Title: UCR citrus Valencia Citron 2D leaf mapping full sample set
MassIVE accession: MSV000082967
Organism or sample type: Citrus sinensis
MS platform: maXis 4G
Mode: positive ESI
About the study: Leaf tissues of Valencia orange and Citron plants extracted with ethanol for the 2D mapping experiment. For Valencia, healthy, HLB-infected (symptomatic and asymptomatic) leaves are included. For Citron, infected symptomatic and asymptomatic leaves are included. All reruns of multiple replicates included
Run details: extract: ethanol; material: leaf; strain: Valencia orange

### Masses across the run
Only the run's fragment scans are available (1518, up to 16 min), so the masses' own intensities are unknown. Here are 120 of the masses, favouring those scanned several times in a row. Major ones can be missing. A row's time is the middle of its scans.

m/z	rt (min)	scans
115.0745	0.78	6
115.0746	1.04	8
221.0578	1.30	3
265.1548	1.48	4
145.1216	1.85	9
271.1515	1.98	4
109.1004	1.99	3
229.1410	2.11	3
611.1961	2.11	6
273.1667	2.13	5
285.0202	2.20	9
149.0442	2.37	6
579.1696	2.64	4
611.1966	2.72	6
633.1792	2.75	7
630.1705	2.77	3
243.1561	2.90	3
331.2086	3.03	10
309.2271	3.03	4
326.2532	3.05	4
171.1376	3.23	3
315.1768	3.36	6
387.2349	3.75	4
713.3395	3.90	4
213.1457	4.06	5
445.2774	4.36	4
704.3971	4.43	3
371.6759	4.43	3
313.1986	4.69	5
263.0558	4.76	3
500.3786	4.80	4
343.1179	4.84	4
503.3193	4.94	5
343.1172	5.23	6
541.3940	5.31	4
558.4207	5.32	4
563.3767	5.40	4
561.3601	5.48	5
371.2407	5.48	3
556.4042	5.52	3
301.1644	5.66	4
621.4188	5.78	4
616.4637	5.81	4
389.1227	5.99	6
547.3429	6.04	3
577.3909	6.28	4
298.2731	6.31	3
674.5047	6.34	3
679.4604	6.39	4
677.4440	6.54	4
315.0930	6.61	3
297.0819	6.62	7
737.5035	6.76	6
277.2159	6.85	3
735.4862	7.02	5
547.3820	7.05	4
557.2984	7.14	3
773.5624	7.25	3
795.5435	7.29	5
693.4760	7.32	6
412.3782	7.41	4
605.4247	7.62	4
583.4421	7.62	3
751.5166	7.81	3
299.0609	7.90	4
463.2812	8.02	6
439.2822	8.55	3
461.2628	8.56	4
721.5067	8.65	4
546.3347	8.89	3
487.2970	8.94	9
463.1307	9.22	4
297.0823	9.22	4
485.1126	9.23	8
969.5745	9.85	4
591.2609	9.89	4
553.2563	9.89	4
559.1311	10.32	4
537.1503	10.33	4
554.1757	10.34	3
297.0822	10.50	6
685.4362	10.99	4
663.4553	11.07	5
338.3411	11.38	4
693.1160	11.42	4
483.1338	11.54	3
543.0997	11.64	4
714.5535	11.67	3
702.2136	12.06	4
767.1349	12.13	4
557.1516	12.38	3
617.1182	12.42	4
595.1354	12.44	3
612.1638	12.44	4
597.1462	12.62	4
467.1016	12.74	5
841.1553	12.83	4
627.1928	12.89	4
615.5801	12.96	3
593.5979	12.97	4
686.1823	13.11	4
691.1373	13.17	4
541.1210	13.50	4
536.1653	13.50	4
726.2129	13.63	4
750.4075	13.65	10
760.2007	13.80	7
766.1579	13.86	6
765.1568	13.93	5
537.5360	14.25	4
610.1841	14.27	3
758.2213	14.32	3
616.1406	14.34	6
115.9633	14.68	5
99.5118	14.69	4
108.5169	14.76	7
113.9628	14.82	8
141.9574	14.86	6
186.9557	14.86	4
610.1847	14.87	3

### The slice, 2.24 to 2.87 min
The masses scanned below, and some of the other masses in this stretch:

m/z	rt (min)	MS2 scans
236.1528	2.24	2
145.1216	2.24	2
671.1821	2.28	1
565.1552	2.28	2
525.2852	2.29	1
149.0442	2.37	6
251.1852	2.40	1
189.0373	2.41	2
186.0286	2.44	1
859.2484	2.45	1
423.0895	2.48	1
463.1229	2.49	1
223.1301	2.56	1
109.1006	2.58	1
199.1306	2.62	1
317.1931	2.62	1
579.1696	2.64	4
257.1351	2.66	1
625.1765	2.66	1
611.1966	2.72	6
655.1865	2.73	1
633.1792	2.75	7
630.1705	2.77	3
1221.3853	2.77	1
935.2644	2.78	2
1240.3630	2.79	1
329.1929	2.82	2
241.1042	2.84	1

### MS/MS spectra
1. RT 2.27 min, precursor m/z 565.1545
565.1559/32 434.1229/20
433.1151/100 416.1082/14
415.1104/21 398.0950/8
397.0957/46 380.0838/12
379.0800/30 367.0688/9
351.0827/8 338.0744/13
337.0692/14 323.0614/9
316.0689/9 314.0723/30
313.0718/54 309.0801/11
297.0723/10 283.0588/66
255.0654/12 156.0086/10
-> Ion C26H29O14+, likely [M+H]+ of C26H28O14; structure open.
Ranked candidates for C26H28O14 [M+H]+:
10% Isovitexin 2''-O-arabinoside, O=c1cc(-c2ccc(O)cc2)oc2cc(O)c(C3OC(CO)C(O)C(O)C3OC3OCC(O)C(O)C3O)c(O)c12
6% O=c1cc(-c2ccc(O)cc2)oc2c(C3OC(CO)C(O)C(O)C3OC3OCC(O)C(O)C3O)c(O)cc(O)c12
4% O=c1cc(-c2ccc(O)cc2)oc2c(C3OC(CO)C(O)C(O)C3OC3OC(CO)C(O)C3O)c(O)cc(O)c12
80% other
Annotated peaks:
255.0654 C15H11O4+
283.0588 C16H11O5+
297.0723 C17H13O5+
309.0801 C11H17O10+
313.0718 C17H13O6+
323.0614 C11H15O11+
337.0692 C19H13O6+
351.0827 C20H15O6+
397.0957 C14H21O13+
415.1104 C14H23O14+
433.1151 C21H21O10+
565.1559 C26H29O14+ precursor

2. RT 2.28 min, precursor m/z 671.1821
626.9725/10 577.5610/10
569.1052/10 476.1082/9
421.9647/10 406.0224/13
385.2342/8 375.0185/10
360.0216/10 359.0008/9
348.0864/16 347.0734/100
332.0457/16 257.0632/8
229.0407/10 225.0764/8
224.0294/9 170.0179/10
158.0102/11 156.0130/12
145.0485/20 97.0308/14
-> Composition C29H35O18+; not identified further. Class: Flavonoids.
Annotated peaks:
145.0485 C6H9O4+
225.0764 C11H13O5+
257.0632 C11H13O7+
347.0734 C17H15O8+
375.0185 C13H11O13+

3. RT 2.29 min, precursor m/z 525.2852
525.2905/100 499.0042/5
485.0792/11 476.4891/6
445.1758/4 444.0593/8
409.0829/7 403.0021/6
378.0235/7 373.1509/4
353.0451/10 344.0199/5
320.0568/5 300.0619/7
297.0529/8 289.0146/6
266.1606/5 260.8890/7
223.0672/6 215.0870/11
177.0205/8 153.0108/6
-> Tentative composition C22H46NaO12+. Another ion of the same compound would help confirm this.

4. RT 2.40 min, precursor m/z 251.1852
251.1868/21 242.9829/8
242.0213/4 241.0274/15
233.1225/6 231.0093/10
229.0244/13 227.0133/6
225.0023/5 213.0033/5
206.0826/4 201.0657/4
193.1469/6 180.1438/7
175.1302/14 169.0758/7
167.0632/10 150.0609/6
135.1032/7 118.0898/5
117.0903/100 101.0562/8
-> Tentative composition C12H27O5+.
Annotated peaks:
117.0903 C6H13O2+
251.1868 C12H27O5+ precursor

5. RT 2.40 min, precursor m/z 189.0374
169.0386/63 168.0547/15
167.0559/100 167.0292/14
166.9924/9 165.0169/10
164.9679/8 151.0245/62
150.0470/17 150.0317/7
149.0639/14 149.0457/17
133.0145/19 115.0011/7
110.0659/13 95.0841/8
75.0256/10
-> Reads as siloxane background ion.

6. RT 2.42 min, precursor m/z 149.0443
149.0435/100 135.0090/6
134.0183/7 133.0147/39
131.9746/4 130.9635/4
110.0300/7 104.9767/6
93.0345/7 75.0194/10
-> Tentative composition C4H6N4NaO+. A better scan would help confirm this.

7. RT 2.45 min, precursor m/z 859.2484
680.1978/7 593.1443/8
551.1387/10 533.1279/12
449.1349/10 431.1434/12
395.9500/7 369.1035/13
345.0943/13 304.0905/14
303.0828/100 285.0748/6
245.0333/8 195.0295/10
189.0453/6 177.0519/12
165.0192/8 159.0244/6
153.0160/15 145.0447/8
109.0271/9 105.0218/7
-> Tentative composition C37H47O23+.

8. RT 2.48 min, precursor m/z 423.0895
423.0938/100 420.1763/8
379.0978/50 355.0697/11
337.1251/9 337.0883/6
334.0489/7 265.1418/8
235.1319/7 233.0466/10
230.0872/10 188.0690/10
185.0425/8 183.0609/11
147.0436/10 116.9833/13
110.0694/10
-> Losses from the precursor: CO2 to 379.0978, C3H2O3 to 337.0883. No confident formula. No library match.

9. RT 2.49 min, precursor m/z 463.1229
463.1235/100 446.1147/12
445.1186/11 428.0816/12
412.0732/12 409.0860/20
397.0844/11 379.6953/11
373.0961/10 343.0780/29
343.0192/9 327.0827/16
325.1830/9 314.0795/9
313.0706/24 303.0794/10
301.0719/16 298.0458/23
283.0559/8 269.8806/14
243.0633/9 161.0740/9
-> Composition C22H23O11+; not identified further.

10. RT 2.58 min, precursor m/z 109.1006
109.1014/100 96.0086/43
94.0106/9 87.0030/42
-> Tentative composition C8H13+. May be an in-source fragment.

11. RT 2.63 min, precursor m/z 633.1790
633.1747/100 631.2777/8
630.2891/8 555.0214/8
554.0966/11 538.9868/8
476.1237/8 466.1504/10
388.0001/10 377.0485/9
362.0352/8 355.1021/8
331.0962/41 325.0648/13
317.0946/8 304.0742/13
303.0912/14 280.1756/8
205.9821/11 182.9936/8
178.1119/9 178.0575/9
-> Composition C28H34NaO15+; not identified further.
Annotated peaks:
303.0912 C9H19O11+
355.1021 C16H19O9+
633.1747 C28H34NaO15+ precursor

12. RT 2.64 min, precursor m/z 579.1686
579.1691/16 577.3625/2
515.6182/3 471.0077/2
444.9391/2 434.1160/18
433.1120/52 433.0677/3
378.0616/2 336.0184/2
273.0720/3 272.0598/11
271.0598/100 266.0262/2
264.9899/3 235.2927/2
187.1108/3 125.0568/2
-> [M+H]+ of C27H30O14; a weak lead is Isorhoifolin, CC1OC(OCC2OC(Oc3cc(O)c4c(=O)cc(-c5ccc(O)cc5)oc4c3)C(O)C(O)C2O)C(O)C(O)C1O or something close to it.
Annotated peaks:
271.0598 C15H11O5+
433.1120 C21H21O10+
579.1691 C27H31O14+ precursor

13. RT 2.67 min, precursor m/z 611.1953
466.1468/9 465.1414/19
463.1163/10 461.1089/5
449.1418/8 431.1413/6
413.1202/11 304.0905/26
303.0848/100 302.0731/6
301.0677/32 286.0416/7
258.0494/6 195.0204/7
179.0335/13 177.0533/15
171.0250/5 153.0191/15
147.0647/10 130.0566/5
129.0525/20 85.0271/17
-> [M+H]+ of C28H34O15; a weak lead is Hesperidin, COc1ccc(C2CC(=O)c3c(O)cc(OC4OC(COC5OC(C)C(O)C(O)C5O)C(O)C(O)C4O)cc3O2)cc1O or something close to it. Class: Flavonoids.
Annotated peaks:
85.0271 C4H5O2+
147.0647 C6H11O4+
153.0191 C7H5O4+
177.0533 C10H9O3+
179.0335 C9H7O4+
301.0677 C16H13O6+
303.0848 C16H15O6+
413.1202 C22H21O8+
431.1413 C15H27O14+
449.1418 C22H25O10+
461.1089 C22H21O11+
465.1414 C22H25O11+

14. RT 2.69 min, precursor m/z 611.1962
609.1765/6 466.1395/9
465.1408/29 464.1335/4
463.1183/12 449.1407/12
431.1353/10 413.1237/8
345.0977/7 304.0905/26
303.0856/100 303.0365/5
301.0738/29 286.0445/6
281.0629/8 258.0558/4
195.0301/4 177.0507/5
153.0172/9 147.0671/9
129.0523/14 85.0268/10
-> C28H34O15, [M+H]+: Hesperidin or an isomer (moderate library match). COc1ccc(C2CC(=O)c3c(O)cc(OC4OC(COC5OC(C)C(O)C(O)C5O)C(O)C(O)C4O)cc3O2)cc1O Ambiguous: Neohesperidin (COc1ccc(C2CC(=O)c3c(O)cc(OC4OC(CO)C(O)C(O)C4OC4OC(C)C(O)C(O)C4O)cc3O2)cc1O) fits too. Compound class: Phenylpropanoids and polyketides / Flavonoids.
Annotated peaks:
85.0268 C4H5O2+
153.0172 C7H5O4+
303.0856 C16H15O6+
345.0977 C18H17O7+
413.1237 C22H21O8+
431.1353 C22H23O9+
449.1407 C22H25O10+
465.1408 C22H25O11+

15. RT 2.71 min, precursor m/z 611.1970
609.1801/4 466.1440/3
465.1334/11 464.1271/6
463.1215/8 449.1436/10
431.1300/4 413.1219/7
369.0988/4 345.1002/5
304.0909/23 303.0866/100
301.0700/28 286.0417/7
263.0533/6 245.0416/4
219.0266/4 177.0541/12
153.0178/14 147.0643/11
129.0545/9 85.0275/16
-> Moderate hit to Hesperidin, C1(c2ccc(OC)c(O)c2)CC(=O)c2c(O)cc(OC3OC(COC4OC(C)C(O)C(O)C4O)C(O)C(O)C3O)cc2O1; C28H34O15 as [M+H]+. The formula is firmer than the structure. The isomer Neohesperidin (COc1ccc(C2CC(=O)c3c(O)cc(OC4OC(CO)C(O)C(O)C4OC4OC(C)C(O)C(O)C4O)cc3O2)cc1O) fits about as well. Compound class: Phenylpropanoids and polyketides > Flavonoids.
Annotated peaks:
85.0275 C4H5O2+
129.0545 C6H9O3+
147.0643 C6H11O4+
153.0178 C7H5O4+
177.0541 C10H9O3+
219.0266 C11H7O5+
245.0416 C13H9O5+
263.0533 C13H11O6+
303.0866 C16H15O6+
345.1002 C11H21O12+
413.1219 C22H21O8+
431.1300 C22H23O9+
449.1436 C22H25O10+

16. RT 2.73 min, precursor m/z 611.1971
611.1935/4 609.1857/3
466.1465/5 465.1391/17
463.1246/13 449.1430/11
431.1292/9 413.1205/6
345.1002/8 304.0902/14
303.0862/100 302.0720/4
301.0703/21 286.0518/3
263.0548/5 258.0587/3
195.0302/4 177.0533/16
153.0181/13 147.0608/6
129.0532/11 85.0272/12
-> [M+H]+ of C28H34O15. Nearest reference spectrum Hesperidin, COc1ccc(C2CC(=O)c3c(O)cc(OC4OC(COC5OC(C)C(O)C(O)C5O)C(O)C(O)C4O)cc3O2)cc1O; the fit is partial, so an isomer is as likely. The isomer 7-[(2-O-alpha-L-Rhamnopyranosyl-beta-D-glucopyranosyl)oxy]-4',5-dihydroxy-3'-methoxyflavanone (COc1cc(C2CC(=O)c3c(O)cc(OC4OC(CO)C(O)C(O)C4OC4OC(C)C(O)C(O)C4O)cc3O2)ccc1O) fits about as well. Class: Phenylpropanoids and polyketides / Flavonoids.
Annotated peaks:
85.0272 C4H5O2+
129.0532 C6H9O3+
153.0181 C7H5O4+
177.0533 C10H9O3+
263.0548 C13H11O6+
301.0703 C16H13O6+
303.0862 C16H15O6+
345.1002 C11H21O12+
413.1205 C22H21O8+
449.1430 C22H25O10+
465.1391 C22H25O11+
611.1935 C28H35O15+ precursor

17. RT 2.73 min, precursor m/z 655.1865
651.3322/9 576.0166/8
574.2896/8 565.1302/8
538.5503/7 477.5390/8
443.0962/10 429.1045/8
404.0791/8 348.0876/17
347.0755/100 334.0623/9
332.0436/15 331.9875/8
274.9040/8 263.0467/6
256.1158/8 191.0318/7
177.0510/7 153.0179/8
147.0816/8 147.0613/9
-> Composition C29H35O17+; not identified further. Class: Flavonoids.
Annotated peaks:
153.0179 C7H5O4+
191.0318 C10H7O4+
347.0755 C17H15O8+
443.0962 C22H19O10+
565.1302 C29H25O12+

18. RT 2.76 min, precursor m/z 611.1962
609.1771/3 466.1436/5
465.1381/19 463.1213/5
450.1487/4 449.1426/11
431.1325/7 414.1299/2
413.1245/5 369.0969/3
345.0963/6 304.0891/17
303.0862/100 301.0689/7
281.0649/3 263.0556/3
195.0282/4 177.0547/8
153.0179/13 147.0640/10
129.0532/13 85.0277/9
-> [M+H]+, C28H34O15, COc1ccc(C2CC(=O)c3c(O)cc(OC4OC(COC5OC(C)C(O)C(O)C5O)C(O)C(O)C4O)cc3O2)cc1O, Hesperidin [level 2] Isomers are not excluded. Compound class: Flavonoids.
Annotated peaks:
85.0277 C4H5O2+
129.0532 C6H9O3+
147.0640 C6H11O4+
153.0179 C7H5O4+
177.0547 C10H9O3+
195.0282 C9H7O5+
263.0556 C13H11O6+
303.0862 C16H15O6+
345.0963 C18H17O7+
369.0969 C20H17O7+
431.1325 C22H23O9+
449.1426 C22H25O10+
465.1381 C22H25O11+

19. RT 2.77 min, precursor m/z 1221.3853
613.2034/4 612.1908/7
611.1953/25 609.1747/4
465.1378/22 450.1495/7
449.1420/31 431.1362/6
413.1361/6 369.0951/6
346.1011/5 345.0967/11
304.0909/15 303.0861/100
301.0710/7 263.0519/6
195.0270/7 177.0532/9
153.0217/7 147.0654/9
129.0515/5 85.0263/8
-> Comes out with scan 18, and together they fit one molecule, C28H34O15, as [M+H]+ there and [2M+H]+ here. The ion is then C56H69O30+.
Annotated peaks:
147.0654 C6H11O4+
177.0532 C10H9O3+
195.0270 C9H7O5+
301.0710 C16H13O6+
303.0861 C16H15O6+
345.0967 C18H17O7+
369.0951 C20H17O7+
413.1361 C26H21O5+
431.1362 C15H27O14+
449.1420 C22H25O10+
465.1378 C22H25O11+

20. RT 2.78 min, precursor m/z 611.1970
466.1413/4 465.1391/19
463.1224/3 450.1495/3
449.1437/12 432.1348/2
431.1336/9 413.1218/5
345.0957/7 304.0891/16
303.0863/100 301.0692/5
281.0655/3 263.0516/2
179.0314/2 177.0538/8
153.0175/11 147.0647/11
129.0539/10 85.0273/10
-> Putatively Hesperidin (C28H34O15, [M+H]+): COc1ccc(C2CC(=O)c3c(O)cc(OC4OC(COC5OC(C)C(O)C(O)C5O)C(O)C(O)C4O)cc3O2)cc1O A positional isomer or stereoisomer could give the same spectrum. Belongs to Phenylpropanoids and polyketides > Flavonoids.
Annotated peaks:
85.0273 C4H5O2+
129.0539 C6H9O3+
147.0647 C6H11O4+
153.0175 C7H5O4+
177.0538 C10H9O3+
303.0863 C16H15O6+
345.0957 C18H17O7+
413.1218 C22H21O8+
431.1336 C22H23O9+
449.1437 C22H25O10+
465.1391 C22H25O11+

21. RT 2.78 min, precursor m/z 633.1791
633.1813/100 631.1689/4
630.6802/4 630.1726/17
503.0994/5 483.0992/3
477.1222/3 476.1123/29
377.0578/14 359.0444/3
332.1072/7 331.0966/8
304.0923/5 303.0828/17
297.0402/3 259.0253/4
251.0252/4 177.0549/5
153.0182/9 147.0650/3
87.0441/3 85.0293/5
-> Comes out with scan 18, and the two masses fit one molecule, C28H34O15, as [M+H]+ there and [M+Na]+ here. Without that clue: [M+Na]+ of C28H34O15; probably COc1cc(C2CC(=O)c3c(O)cc(OC4OC(CO)C(O)C(O)C4OC4OC(C)C(O)C(O)C4O)cc3O2)ccc1O or a near isomer.
Annotated peaks:
85.0293 C4H5O2+
87.0441 C4H7O2+
147.0650 C6H11O4+
153.0182 C7H5O4+
177.0549 C10H9O3+
303.0828 C14H16NaO6+
377.0578 C10H17O15+
633.1813 C28H34NaO15+ precursor

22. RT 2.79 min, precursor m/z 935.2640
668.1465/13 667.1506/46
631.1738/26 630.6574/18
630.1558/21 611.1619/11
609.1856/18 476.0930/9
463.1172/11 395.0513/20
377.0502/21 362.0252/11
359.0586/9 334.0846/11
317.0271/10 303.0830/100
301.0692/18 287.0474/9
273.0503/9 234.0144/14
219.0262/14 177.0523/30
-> Tentative composition C39H51O26+.
Annotated peaks:
301.0692 C16H13O6+
303.0830 C16H15O6+
317.0271 C15H9O8+
359.0586 C14H15O11+
377.0502 C17H13O10+
463.1172 C29H19O6+
609.1856 C21H37O20+
631.1738 C23H35O20+

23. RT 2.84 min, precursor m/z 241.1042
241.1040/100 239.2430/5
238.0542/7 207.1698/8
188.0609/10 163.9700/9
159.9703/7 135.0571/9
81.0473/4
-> Composition C10H18NaO5+; not identified further. Another ion of the same compound would help confirm this.

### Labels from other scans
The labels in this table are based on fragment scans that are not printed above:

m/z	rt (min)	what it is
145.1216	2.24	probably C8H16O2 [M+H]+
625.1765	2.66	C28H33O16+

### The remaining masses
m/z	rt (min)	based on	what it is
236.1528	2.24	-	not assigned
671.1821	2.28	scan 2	C29H35O18+
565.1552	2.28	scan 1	probably C26H28O14 [M+H]+
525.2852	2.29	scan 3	tentatively C22H46NaO12+
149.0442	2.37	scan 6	tentatively C4H6N4NaO+
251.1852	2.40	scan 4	tentatively C12H27O5+
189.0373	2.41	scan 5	probably a siloxane background ion
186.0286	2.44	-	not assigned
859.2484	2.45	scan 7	tentatively C37H47O23+
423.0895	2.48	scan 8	not assigned
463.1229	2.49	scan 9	probably C22H23O11+
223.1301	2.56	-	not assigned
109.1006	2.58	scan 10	tentatively C8H13+
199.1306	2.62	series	likely an ethoxylated polymer, in a series with steps of C2H4O
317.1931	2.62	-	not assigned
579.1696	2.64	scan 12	tentatively Isorhoifolin or an isomer, C27H30O14 [M+H]+
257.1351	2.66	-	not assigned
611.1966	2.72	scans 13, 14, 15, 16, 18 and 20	putatively Hesperidin or an isomer, C28H34O15 [M+H]+
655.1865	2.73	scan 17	C29H35O17+
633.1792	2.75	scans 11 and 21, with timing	likely COc1cc(C2CC(=O)c3c(O)cc(OC4OC(CO)C(O)C(O)C4OC4OC(C)C(O)C(O)C4O)cc3O2)ccc1O or an isomer, C28H34O15 [M+Na]+, though it may just be [M+Na]+ of the molecule that gives 611.1966 (putatively Hesperidin or an isomer)
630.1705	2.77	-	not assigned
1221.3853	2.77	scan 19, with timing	probably [2M+H]+ of the molecule that gives 611.1966 (putatively Hesperidin or an isomer)
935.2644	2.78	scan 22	tentatively C39H51O26+
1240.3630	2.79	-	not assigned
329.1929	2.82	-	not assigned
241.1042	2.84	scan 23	probably C10H18NaO5+

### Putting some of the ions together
- At 2.72 min, 2 masses probably come from one molecule, putatively Hesperidin or an isomer (C28H34O15): 611.1966 [M+H]+ and 1221.3853 [2M+H]+.